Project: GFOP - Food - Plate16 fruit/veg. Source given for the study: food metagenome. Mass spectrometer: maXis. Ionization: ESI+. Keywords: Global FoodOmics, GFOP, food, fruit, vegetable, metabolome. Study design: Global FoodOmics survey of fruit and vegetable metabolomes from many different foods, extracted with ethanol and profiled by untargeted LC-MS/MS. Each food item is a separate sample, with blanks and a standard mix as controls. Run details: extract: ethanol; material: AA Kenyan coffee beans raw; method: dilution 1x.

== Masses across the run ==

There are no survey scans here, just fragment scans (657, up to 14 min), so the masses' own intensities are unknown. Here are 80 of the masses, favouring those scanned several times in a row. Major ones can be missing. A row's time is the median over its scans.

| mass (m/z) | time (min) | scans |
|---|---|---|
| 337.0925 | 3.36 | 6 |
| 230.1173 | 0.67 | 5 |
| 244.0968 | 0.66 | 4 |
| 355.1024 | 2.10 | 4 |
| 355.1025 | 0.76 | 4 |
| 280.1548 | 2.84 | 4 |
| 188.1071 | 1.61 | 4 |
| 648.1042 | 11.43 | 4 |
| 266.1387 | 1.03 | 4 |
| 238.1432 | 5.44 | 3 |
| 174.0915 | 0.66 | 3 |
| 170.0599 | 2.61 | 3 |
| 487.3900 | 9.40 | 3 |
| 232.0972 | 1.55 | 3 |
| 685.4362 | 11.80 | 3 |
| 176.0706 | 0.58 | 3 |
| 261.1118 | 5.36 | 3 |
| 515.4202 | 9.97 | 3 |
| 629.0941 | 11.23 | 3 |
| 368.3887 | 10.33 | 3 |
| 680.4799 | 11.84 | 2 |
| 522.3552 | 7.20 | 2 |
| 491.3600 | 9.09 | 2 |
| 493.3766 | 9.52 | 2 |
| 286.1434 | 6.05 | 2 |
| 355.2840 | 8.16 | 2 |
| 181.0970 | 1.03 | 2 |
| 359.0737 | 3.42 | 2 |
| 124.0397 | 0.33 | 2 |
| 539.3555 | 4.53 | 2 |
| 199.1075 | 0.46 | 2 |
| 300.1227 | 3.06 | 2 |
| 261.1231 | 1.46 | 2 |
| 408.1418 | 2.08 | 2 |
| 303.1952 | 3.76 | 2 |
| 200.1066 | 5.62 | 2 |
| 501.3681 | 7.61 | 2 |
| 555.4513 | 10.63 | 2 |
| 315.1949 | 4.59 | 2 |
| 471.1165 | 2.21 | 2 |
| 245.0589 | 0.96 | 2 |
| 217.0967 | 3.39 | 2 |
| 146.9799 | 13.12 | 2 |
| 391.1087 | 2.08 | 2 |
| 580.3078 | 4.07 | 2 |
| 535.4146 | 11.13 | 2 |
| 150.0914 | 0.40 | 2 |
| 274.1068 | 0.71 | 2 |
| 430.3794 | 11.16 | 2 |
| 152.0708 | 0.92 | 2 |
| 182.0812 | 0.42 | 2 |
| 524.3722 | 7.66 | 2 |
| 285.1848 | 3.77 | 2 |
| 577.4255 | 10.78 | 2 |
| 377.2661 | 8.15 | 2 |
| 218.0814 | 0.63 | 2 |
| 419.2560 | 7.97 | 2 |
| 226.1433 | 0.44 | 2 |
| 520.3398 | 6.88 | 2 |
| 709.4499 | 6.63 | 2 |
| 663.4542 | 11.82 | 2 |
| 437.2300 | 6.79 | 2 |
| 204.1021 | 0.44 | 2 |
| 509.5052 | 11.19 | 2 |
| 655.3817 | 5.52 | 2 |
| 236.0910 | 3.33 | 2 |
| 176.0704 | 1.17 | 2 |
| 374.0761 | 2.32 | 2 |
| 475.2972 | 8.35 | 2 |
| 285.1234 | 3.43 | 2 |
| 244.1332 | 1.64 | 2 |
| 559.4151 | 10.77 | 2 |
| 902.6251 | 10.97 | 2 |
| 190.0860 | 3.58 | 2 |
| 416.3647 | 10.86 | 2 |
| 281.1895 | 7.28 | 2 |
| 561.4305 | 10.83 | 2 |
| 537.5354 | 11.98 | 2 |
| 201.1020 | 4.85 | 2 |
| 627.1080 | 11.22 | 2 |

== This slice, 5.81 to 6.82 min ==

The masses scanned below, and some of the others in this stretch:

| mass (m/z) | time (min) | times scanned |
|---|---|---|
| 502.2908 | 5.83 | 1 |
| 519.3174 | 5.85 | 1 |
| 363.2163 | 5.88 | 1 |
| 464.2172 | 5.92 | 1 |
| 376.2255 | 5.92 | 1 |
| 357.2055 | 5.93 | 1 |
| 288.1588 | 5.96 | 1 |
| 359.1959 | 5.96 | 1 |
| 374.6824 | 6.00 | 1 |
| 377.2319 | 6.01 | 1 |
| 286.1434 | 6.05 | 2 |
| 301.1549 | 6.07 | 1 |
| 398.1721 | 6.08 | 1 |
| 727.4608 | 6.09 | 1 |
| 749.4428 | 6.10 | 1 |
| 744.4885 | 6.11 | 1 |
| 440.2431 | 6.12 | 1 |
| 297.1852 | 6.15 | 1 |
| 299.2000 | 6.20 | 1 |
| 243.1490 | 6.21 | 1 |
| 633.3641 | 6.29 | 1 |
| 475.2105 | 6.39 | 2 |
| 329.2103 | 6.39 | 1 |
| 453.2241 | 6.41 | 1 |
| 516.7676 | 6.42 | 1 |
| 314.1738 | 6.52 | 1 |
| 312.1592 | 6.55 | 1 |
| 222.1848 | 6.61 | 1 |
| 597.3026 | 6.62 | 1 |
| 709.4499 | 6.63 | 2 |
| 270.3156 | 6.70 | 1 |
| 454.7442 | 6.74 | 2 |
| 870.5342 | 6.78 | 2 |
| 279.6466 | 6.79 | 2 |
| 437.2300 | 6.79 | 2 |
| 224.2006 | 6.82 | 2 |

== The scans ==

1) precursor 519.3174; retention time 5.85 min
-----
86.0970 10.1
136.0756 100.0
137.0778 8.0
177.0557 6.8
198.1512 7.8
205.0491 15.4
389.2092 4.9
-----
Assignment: By mass alone: 136.0756 C8H10NO+, 86.0970 C5H12N+. Possible markers: 136.0756 (tyrosine immonium).

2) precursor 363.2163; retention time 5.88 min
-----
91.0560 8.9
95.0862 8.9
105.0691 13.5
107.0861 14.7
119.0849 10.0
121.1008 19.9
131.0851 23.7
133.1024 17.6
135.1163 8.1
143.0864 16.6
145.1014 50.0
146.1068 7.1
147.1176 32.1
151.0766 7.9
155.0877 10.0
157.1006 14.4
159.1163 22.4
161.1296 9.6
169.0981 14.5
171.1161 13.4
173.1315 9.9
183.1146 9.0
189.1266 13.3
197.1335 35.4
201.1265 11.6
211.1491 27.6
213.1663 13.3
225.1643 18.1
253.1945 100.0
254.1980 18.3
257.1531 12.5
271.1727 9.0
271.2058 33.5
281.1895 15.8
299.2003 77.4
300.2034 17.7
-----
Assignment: Ion C21H31O5+, likely [M+H]+ of C21H30O5; structure open.
Assigned peaks:
  m/z 299.2003 C20H27O2+
  m/z 281.1895 C20H25O+
  m/z 271.2058 C19H27O+
  m/z 257.1531 C17H21O2+
  m/z 253.1945 C19H25+
  m/z 225.1643 C17H21+
  m/z 211.1491 C16H19+
  m/z 197.1335 C15H17+
  m/z 189.1266 C13H17O+
  m/z 171.1161 C13H15+
  m/z 159.1163 C12H15+
  m/z 157.1006 C12H13+
  m/z 147.1176 C11H15+
  m/z 145.1014 C11H13+
  m/z 143.0864 C11H11+
  m/z 135.1163 C10H15+
  m/z 131.0851 C10H11+
  m/z 121.1008 C9H13+
  m/z 119.0849 C9H11+
  m/z 107.0861 C8H11+
  m/z 105.0691 C8H9+
  m/z 95.0862 C7H11+

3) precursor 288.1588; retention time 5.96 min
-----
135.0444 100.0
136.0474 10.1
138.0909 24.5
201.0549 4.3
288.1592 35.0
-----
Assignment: [M+H]+ of Piperanine (C17H21NO3); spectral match. O=C(C=CCCc1ccc2c(c1)OCO2)N1CCCCC1. Belongs to Benzodioxoles.
Assigned peaks:
  m/z 288.1592 C17H22NO3+ (precursor)
  m/z 138.0909 C8H12NO+ from *C=CC(=O)N1CCCCC1
  m/z 135.0444 C8H7O2+ methylenedioxybenzyl or methoxybenzoyl

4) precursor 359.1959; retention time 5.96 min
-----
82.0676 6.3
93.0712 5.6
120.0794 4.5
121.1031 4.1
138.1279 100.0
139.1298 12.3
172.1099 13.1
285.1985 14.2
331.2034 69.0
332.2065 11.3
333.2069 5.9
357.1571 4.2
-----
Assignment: Ion C20H27N2O4+, likely [M+H]+ of C20H26N2O4; structure open.
Assigned peaks:
  m/z 138.1279 C9H16N+

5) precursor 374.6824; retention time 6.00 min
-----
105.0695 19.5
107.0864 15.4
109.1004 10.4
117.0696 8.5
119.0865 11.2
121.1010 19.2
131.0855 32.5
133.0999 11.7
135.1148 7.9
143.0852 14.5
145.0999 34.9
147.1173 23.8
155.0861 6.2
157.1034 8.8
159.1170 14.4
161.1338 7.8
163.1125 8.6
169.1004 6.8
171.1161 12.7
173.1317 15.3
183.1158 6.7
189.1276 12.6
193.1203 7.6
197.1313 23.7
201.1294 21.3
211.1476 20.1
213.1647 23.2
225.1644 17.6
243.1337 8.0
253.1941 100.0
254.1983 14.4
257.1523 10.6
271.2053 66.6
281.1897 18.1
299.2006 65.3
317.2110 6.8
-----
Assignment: By mass alone: 163.1125 C11H15O+, 159.1170 C12H15+, 155.0861 C12H11+, 147.1173 C11H15+, 143.0852 C11H11+, 131.0855 C10H11+, 121.1010 C9H13+, 117.0696 C9H9+, 105.0695 C8H9+.

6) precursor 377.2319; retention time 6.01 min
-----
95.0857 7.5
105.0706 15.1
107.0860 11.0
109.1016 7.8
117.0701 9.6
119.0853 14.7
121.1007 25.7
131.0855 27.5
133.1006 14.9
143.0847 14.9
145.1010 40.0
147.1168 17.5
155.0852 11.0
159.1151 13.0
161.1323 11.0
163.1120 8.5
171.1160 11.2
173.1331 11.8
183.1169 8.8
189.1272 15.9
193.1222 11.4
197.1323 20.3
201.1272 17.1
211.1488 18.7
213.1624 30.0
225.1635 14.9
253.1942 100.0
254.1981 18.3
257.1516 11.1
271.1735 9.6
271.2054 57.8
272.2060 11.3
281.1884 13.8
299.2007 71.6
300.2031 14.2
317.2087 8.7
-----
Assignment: Ion C22H33O5+, likely [M+H]+ of C22H32O5; structure open. Class: Prenol lipids.
Assigned peaks:
  m/z 299.2007 C20H27O2+
  m/z 271.2054 C19H27O+
  m/z 253.1942 C19H25+
  m/z 225.1635 C17H21+
  m/z 211.1488 C16H19+
  m/z 201.1272 C14H17O+
  m/z 197.1323 C15H17+
  m/z 193.1222 C12H17O2+
  m/z 189.1272 C13H17O+
  m/z 183.1169 C14H15+
  m/z 173.1331 C13H17+
  m/z 171.1160 C13H15+
  m/z 163.1120 C11H15O+
  m/z 161.1323 C12H17+
  m/z 155.0852 C12H11+
  m/z 147.1168 C11H15+
  m/z 145.1010 C11H13+
  m/z 143.0847 C11H11+
  m/z 133.1006 C10H13+
  m/z 131.0855 C10H11+
  m/z 121.1007 C9H13+
  m/z 119.0853 C9H11+
  m/z 117.0701 C9H9+
  m/z 109.1016 C8H13+
  m/z 107.0860 C8H11+
  m/z 105.0706 C8H9+
  m/z 95.0857 C7H11+

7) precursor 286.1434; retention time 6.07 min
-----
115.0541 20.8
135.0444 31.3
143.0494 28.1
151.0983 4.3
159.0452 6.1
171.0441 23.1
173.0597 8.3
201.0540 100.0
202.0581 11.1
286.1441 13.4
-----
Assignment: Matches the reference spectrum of Piperine. Formula C17H19NO3, ion [M+H]+, structure O=C(C=CC=Cc1ccc2c(c1)OCO2)N1CCCCC1. Compound class: Alkaloids and derivatives.
Assigned peaks:
  m/z 286.1441 C17H20NO3+ (precursor)
  m/z 201.0540 C12H9O3+ from *C(=O)C=CC=Cc1ccc2c(c1)OCO2
  m/z 173.0597 C11H9O2+ from *C=CC=Cc1ccc2c(c1)OCO2
  m/z 171.0441 C11H7O2+
  m/z 143.0494 C10H7O+
  m/z 135.0444 C8H7O2+
  m/z 115.0541 C9H7+

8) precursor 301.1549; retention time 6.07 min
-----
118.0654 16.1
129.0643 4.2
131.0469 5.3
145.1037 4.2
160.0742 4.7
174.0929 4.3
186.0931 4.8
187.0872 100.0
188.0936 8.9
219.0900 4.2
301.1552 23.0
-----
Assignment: Candidate ion formulas, none certain: C17H21N2O3+ 0.66. If right, neutral C17H20N2O3, [M+H]+. Under C17H21N2O3+: assigned product ions: 187.0872 C11H11N2O+, 118.0654 C8H8N+.

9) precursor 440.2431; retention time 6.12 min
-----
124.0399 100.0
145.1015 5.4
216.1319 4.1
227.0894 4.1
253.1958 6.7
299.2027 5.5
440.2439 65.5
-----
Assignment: The ion is C26H34NO5+. Class: Prenol lipids.
Candidates for C26H33NO5 [M+H]+, with the chance of each:
  Scutebarbatine Z, CC1=CCCC2C(C)(CCC3=CC(=O)OC3)C(C)C(O)C(OC(=O)c3cccnc3)C12C, p=17%
  C=C1CCC2C(C=C(C)C(=O)C3(O)CC(C)C(O)C3C1OC(=O)c1cccnc1)C2(C)C, p=8%
  none of these, p=75%
Assigned peaks:
  m/z 440.2439 C26H34NO5+ (precursor)
  m/z 253.1958 C19H25+
  m/z 145.1015 C11H13+
  m/z 124.0399 C6H6NO2+

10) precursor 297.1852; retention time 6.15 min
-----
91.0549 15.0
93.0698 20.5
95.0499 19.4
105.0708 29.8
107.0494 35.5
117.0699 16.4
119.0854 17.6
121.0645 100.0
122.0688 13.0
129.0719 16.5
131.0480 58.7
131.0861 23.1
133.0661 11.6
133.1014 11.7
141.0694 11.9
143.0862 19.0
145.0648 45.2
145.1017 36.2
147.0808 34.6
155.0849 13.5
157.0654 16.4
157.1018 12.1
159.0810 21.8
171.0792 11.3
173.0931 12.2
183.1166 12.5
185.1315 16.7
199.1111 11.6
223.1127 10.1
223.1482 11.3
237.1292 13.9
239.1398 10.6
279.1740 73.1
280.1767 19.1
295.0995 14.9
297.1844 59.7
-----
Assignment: The ion is C20H25O2+.
Assigned peaks:
  m/z 297.1844 C20H25O2+ (precursor)
  m/z 279.1740 C20H23O+
  m/z 223.1482 C17H19+
  m/z 223.1127 C16H15O+
  m/z 199.1111 C14H15O+
  m/z 183.1166 C14H15+
  m/z 159.0810 C11H11O+
  m/z 157.1018 C12H13+
  m/z 157.0654 C11H9O+
  m/z 155.0849 C12H11+
  m/z 147.0808 C10H11O+
  m/z 145.1017 C11H13+
  m/z 145.0648 C10H9O+
  m/z 143.0862 C11H11+
  m/z 141.0694 C11H9+
  m/z 133.1014 C10H13+
  m/z 131.0861 C10H11+
  m/z 121.0645 C8H9O+
  m/z 119.0854 C9H11+
  m/z 117.0699 C9H9+
  m/z 107.0494 C7H7O+
  m/z 105.0708 C8H9+
  m/z 95.0499 C6H7O+
  m/z 93.0698 C7H9+
  m/z 91.0549 C7H7+

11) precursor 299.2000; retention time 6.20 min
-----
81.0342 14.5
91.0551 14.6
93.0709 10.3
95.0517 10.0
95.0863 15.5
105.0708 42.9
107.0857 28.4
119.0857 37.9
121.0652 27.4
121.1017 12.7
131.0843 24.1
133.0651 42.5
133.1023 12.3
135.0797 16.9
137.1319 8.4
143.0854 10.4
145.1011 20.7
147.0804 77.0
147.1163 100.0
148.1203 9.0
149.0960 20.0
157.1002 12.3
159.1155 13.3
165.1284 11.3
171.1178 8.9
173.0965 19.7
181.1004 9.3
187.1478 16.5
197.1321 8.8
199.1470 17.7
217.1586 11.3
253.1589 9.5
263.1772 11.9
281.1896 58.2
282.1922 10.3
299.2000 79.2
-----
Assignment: The ion is C20H27O2+.
Assigned peaks:
  m/z 299.2000 C20H27O2+ (precursor)
  m/z 281.1896 C20H25O+
  m/z 253.1589 C18H21O+
  m/z 217.1586 C15H21O+
  m/z 197.1321 C15H17+
  m/z 187.1478 C14H19+
  m/z 181.1004 C14H13+
  m/z 173.0965 C12H13O+
  m/z 171.1178 C13H15+
  m/z 165.1284 C11H17O+
  m/z 149.0960 C10H13O+
  m/z 147.1163 C11H15+
  m/z 147.0804 C10H11O+
  m/z 145.1011 C11H13+
  m/z 143.0854 C11H11+
  m/z 137.1319 C10H17+
  m/z 135.0797 C9H11O+
  m/z 133.0651 C9H9O+
  m/z 121.1017 C9H13+
  m/z 121.0652 C8H9O+
  m/z 119.0857 C9H11+
  m/z 107.0857 C8H11+
  m/z 105.0708 C8H9+
  m/z 95.0863 C7H11+
  m/z 93.0709 C7H9+
  m/z 91.0551 C7H7+
  m/z 81.0342 C5H5O+

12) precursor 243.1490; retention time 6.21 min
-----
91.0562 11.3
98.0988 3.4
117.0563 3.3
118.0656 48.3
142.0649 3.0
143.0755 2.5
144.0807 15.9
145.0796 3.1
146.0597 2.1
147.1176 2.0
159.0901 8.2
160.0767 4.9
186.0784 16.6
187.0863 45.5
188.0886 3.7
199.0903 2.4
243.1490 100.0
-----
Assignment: Ion C15H19N2O+, likely [M+H]+ of C15H18N2O; structure open.
Candidates for C15H18N2O [M+H]+, with the chance of each:
  5-benzylidene-3-butyl-2-methylimidazol-4-one, CCCCN1C(=O)C(=Cc2ccccc2)N=C1C, p=27%
  none of these, p=73%
Assigned peaks:
  m/z 243.1490 C15H19N2O+ (precursor)
  m/z 187.0863 C11H11N2O+
  m/z 186.0784 C11H10N2O+•
  m/z 160.0767 C10H10NO+
  m/z 147.1176 C11H15+
  m/z 146.0597 C9H8NO+
  m/z 144.0807 C10H10N+
  m/z 142.0649 C10H8N+
  m/z 118.0656 C8H8N+

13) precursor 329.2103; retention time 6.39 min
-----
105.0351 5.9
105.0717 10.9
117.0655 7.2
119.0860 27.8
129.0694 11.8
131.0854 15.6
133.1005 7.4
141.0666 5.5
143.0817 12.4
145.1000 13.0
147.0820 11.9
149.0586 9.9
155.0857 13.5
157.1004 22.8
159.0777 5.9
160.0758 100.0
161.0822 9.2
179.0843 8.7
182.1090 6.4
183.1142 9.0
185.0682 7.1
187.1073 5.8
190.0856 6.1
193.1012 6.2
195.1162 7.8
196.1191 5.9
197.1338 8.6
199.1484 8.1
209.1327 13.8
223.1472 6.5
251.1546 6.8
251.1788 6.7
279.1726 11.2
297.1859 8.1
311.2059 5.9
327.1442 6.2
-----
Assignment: Ion C21H29O3+, likely [M+H]+ of C21H28O3; structure open. Much of the strong signal is not assigned to this ion.

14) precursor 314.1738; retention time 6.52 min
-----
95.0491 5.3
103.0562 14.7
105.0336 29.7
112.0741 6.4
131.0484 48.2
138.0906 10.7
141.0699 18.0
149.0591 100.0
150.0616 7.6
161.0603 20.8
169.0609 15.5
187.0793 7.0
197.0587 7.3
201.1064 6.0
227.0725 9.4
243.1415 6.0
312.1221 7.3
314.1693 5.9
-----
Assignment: The ion is C19H24NO3+.
Assigned peaks:
  m/z 161.0603 C10H9O2+
  m/z 149.0591 C9H9O2+
  m/z 141.0699 C11H9+
  m/z 138.0906 C8H12NO+
  m/z 131.0484 C9H7O+
  m/z 105.0336 C7H5O+
  m/z 95.0491 C6H7O+

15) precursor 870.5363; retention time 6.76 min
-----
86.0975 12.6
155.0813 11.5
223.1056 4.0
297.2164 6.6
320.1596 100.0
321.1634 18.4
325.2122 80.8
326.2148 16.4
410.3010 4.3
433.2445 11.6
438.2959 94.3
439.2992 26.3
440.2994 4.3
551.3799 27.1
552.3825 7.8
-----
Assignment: Tentative composition C45H72N7O10+.
Assigned peaks:
  m/z 438.2959 C23H40N3O5+
  m/z 410.3010 C22H40N3O4+
  m/z 325.2122 C17H29N2O4+
  m/z 155.0813 C7H11N2O2+

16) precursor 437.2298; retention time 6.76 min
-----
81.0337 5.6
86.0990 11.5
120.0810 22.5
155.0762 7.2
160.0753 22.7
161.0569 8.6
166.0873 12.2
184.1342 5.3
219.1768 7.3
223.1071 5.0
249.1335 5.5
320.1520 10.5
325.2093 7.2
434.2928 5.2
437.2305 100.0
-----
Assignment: By mass alone: 120.0810 C8H10N+, 81.0337 C5H5O+. Possible markers: 120.0810 (phenylalanine immonium).

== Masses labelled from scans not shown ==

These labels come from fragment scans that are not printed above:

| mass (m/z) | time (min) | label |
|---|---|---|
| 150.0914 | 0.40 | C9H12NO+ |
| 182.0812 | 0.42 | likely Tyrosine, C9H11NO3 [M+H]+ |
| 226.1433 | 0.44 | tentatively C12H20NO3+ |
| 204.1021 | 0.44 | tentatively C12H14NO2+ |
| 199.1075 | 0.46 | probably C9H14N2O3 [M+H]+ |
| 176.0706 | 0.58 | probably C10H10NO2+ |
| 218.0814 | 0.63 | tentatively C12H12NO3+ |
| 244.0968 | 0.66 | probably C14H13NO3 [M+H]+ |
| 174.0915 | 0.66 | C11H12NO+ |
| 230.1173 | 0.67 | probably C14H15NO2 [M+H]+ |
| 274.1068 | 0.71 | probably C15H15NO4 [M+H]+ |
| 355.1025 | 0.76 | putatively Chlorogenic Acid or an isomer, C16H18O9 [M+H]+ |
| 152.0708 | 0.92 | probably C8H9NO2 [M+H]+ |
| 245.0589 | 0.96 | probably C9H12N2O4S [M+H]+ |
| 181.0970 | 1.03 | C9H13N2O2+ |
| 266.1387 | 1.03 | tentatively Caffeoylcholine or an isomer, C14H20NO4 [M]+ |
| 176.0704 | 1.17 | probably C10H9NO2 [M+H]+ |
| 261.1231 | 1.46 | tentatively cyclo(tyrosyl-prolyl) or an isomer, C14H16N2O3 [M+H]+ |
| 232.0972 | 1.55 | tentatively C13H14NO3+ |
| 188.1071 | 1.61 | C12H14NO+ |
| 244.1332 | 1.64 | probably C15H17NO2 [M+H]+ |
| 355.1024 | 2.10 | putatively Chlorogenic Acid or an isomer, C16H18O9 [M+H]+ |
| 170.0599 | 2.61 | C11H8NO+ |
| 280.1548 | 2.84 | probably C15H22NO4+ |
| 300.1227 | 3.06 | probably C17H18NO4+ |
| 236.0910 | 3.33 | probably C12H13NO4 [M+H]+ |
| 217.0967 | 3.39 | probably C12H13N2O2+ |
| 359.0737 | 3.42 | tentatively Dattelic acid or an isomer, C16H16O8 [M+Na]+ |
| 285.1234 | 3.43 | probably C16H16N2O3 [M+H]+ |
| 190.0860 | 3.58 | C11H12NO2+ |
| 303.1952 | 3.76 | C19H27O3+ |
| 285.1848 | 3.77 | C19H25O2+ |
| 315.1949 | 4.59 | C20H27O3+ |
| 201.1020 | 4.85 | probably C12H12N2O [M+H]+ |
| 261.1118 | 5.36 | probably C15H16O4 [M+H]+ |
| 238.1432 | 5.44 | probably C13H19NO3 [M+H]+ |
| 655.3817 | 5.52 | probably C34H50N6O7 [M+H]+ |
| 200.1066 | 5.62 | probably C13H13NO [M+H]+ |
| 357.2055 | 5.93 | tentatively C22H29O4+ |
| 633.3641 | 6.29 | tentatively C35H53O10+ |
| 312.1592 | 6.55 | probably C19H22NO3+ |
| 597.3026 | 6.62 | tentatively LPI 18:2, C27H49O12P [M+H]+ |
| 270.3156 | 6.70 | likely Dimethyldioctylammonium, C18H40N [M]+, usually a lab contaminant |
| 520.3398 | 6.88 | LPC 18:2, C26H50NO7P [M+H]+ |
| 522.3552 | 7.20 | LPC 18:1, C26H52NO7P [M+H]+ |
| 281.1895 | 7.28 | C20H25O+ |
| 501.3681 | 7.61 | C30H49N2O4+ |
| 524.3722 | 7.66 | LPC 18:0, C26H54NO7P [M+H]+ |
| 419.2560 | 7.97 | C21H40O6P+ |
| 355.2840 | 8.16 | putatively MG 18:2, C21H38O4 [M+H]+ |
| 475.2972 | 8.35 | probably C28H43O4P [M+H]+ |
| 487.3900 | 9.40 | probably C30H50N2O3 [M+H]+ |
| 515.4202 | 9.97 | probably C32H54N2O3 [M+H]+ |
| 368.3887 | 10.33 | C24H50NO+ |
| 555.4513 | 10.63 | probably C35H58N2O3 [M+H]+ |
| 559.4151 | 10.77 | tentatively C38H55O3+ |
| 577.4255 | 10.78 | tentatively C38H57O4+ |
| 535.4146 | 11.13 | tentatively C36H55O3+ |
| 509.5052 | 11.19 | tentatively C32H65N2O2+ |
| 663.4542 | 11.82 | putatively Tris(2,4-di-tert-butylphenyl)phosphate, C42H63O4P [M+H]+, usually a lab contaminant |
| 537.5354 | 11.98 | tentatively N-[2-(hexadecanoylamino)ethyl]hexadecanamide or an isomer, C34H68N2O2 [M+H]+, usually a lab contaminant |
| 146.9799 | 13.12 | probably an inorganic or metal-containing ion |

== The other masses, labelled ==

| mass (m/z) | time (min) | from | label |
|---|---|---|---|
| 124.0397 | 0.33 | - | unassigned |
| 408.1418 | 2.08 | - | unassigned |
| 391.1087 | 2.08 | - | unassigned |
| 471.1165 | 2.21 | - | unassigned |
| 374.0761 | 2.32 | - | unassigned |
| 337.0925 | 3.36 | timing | probably [M+H]+ of the molecule that gives 359.0737 (tentatively Dattelic acid or an isomer) |
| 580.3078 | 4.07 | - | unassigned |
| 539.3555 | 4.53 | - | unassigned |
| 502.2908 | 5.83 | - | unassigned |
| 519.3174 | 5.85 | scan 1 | unassigned |
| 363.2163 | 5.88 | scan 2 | probably C21H30O5 [M+H]+ |
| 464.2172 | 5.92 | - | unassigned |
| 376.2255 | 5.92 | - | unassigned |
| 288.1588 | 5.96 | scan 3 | putatively Piperanine, C17H21NO3 [M+H]+ |
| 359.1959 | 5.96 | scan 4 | probably C20H26N2O4 [M+H]+ |
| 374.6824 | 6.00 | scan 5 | unassigned |
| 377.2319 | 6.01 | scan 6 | probably C22H32O5 [M+H]+ |
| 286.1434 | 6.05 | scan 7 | putatively Piperine, C17H19NO3 [M+H]+ |
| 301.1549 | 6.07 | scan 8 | unassigned |
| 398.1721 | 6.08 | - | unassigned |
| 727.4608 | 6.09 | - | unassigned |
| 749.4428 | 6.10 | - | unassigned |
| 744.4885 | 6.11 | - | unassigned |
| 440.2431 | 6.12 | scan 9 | C26H34NO5+ |
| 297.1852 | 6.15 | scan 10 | C20H25O2+ |
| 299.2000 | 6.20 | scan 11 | C20H27O2+ |
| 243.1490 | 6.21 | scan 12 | probably C15H18N2O [M+H]+ |
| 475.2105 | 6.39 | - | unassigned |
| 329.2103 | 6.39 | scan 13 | probably C21H28O3 [M+H]+ (the spectrum may be mixed) |
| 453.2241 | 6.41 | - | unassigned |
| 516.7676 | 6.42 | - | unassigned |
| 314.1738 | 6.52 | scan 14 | C19H24NO3+ |
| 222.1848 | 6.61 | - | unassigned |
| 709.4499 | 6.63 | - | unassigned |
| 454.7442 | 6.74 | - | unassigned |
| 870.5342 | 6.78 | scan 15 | tentatively C45H72N7O10+ |
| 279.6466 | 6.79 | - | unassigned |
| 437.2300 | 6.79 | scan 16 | unassigned |
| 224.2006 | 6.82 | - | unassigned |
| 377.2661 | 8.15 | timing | probably [M+Na]+ of the molecule that gives 355.2840 (putatively MG 18:2) |
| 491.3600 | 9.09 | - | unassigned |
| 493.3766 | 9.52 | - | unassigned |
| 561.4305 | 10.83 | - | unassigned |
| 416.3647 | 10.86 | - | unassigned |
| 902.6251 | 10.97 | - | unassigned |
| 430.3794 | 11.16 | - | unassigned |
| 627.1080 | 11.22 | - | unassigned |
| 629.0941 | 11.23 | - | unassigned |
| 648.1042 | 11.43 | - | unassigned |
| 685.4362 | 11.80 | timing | probably [M+Na]+ of the molecule that gives 663.4542 (putatively Tris(2,4-di-tert-butylphenyl)phosphate), usually a lab contaminant |
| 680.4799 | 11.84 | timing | probably [M+NH4]+ of the molecule that gives 663.4542 (putatively Tris(2,4-di-tert-butylphenyl)phosphate), usually a lab contaminant |

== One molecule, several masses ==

- At 3.42 min, 2 masses probably come from one molecule, tentatively Dattelic acid or an isomer (C16H16O8): 359.0737 [M+Na]+ and 337.0925 [M+H]+.
- At 8.16 min, 2 masses probably come from one molecule, putatively MG 18:2 (C21H38O4): 355.2840 [M+H]+ and 377.2661 [M+Na]+.
- At 11.82 min, 3 masses probably come from one molecule, putatively Tris(2,4-di-tert-butylphenyl)phosphate (C42H63O4P), usually a lab contaminant: 663.4542 [M+H]+, 685.4362 [M+Na]+ and 680.4799 [M+NH4]+.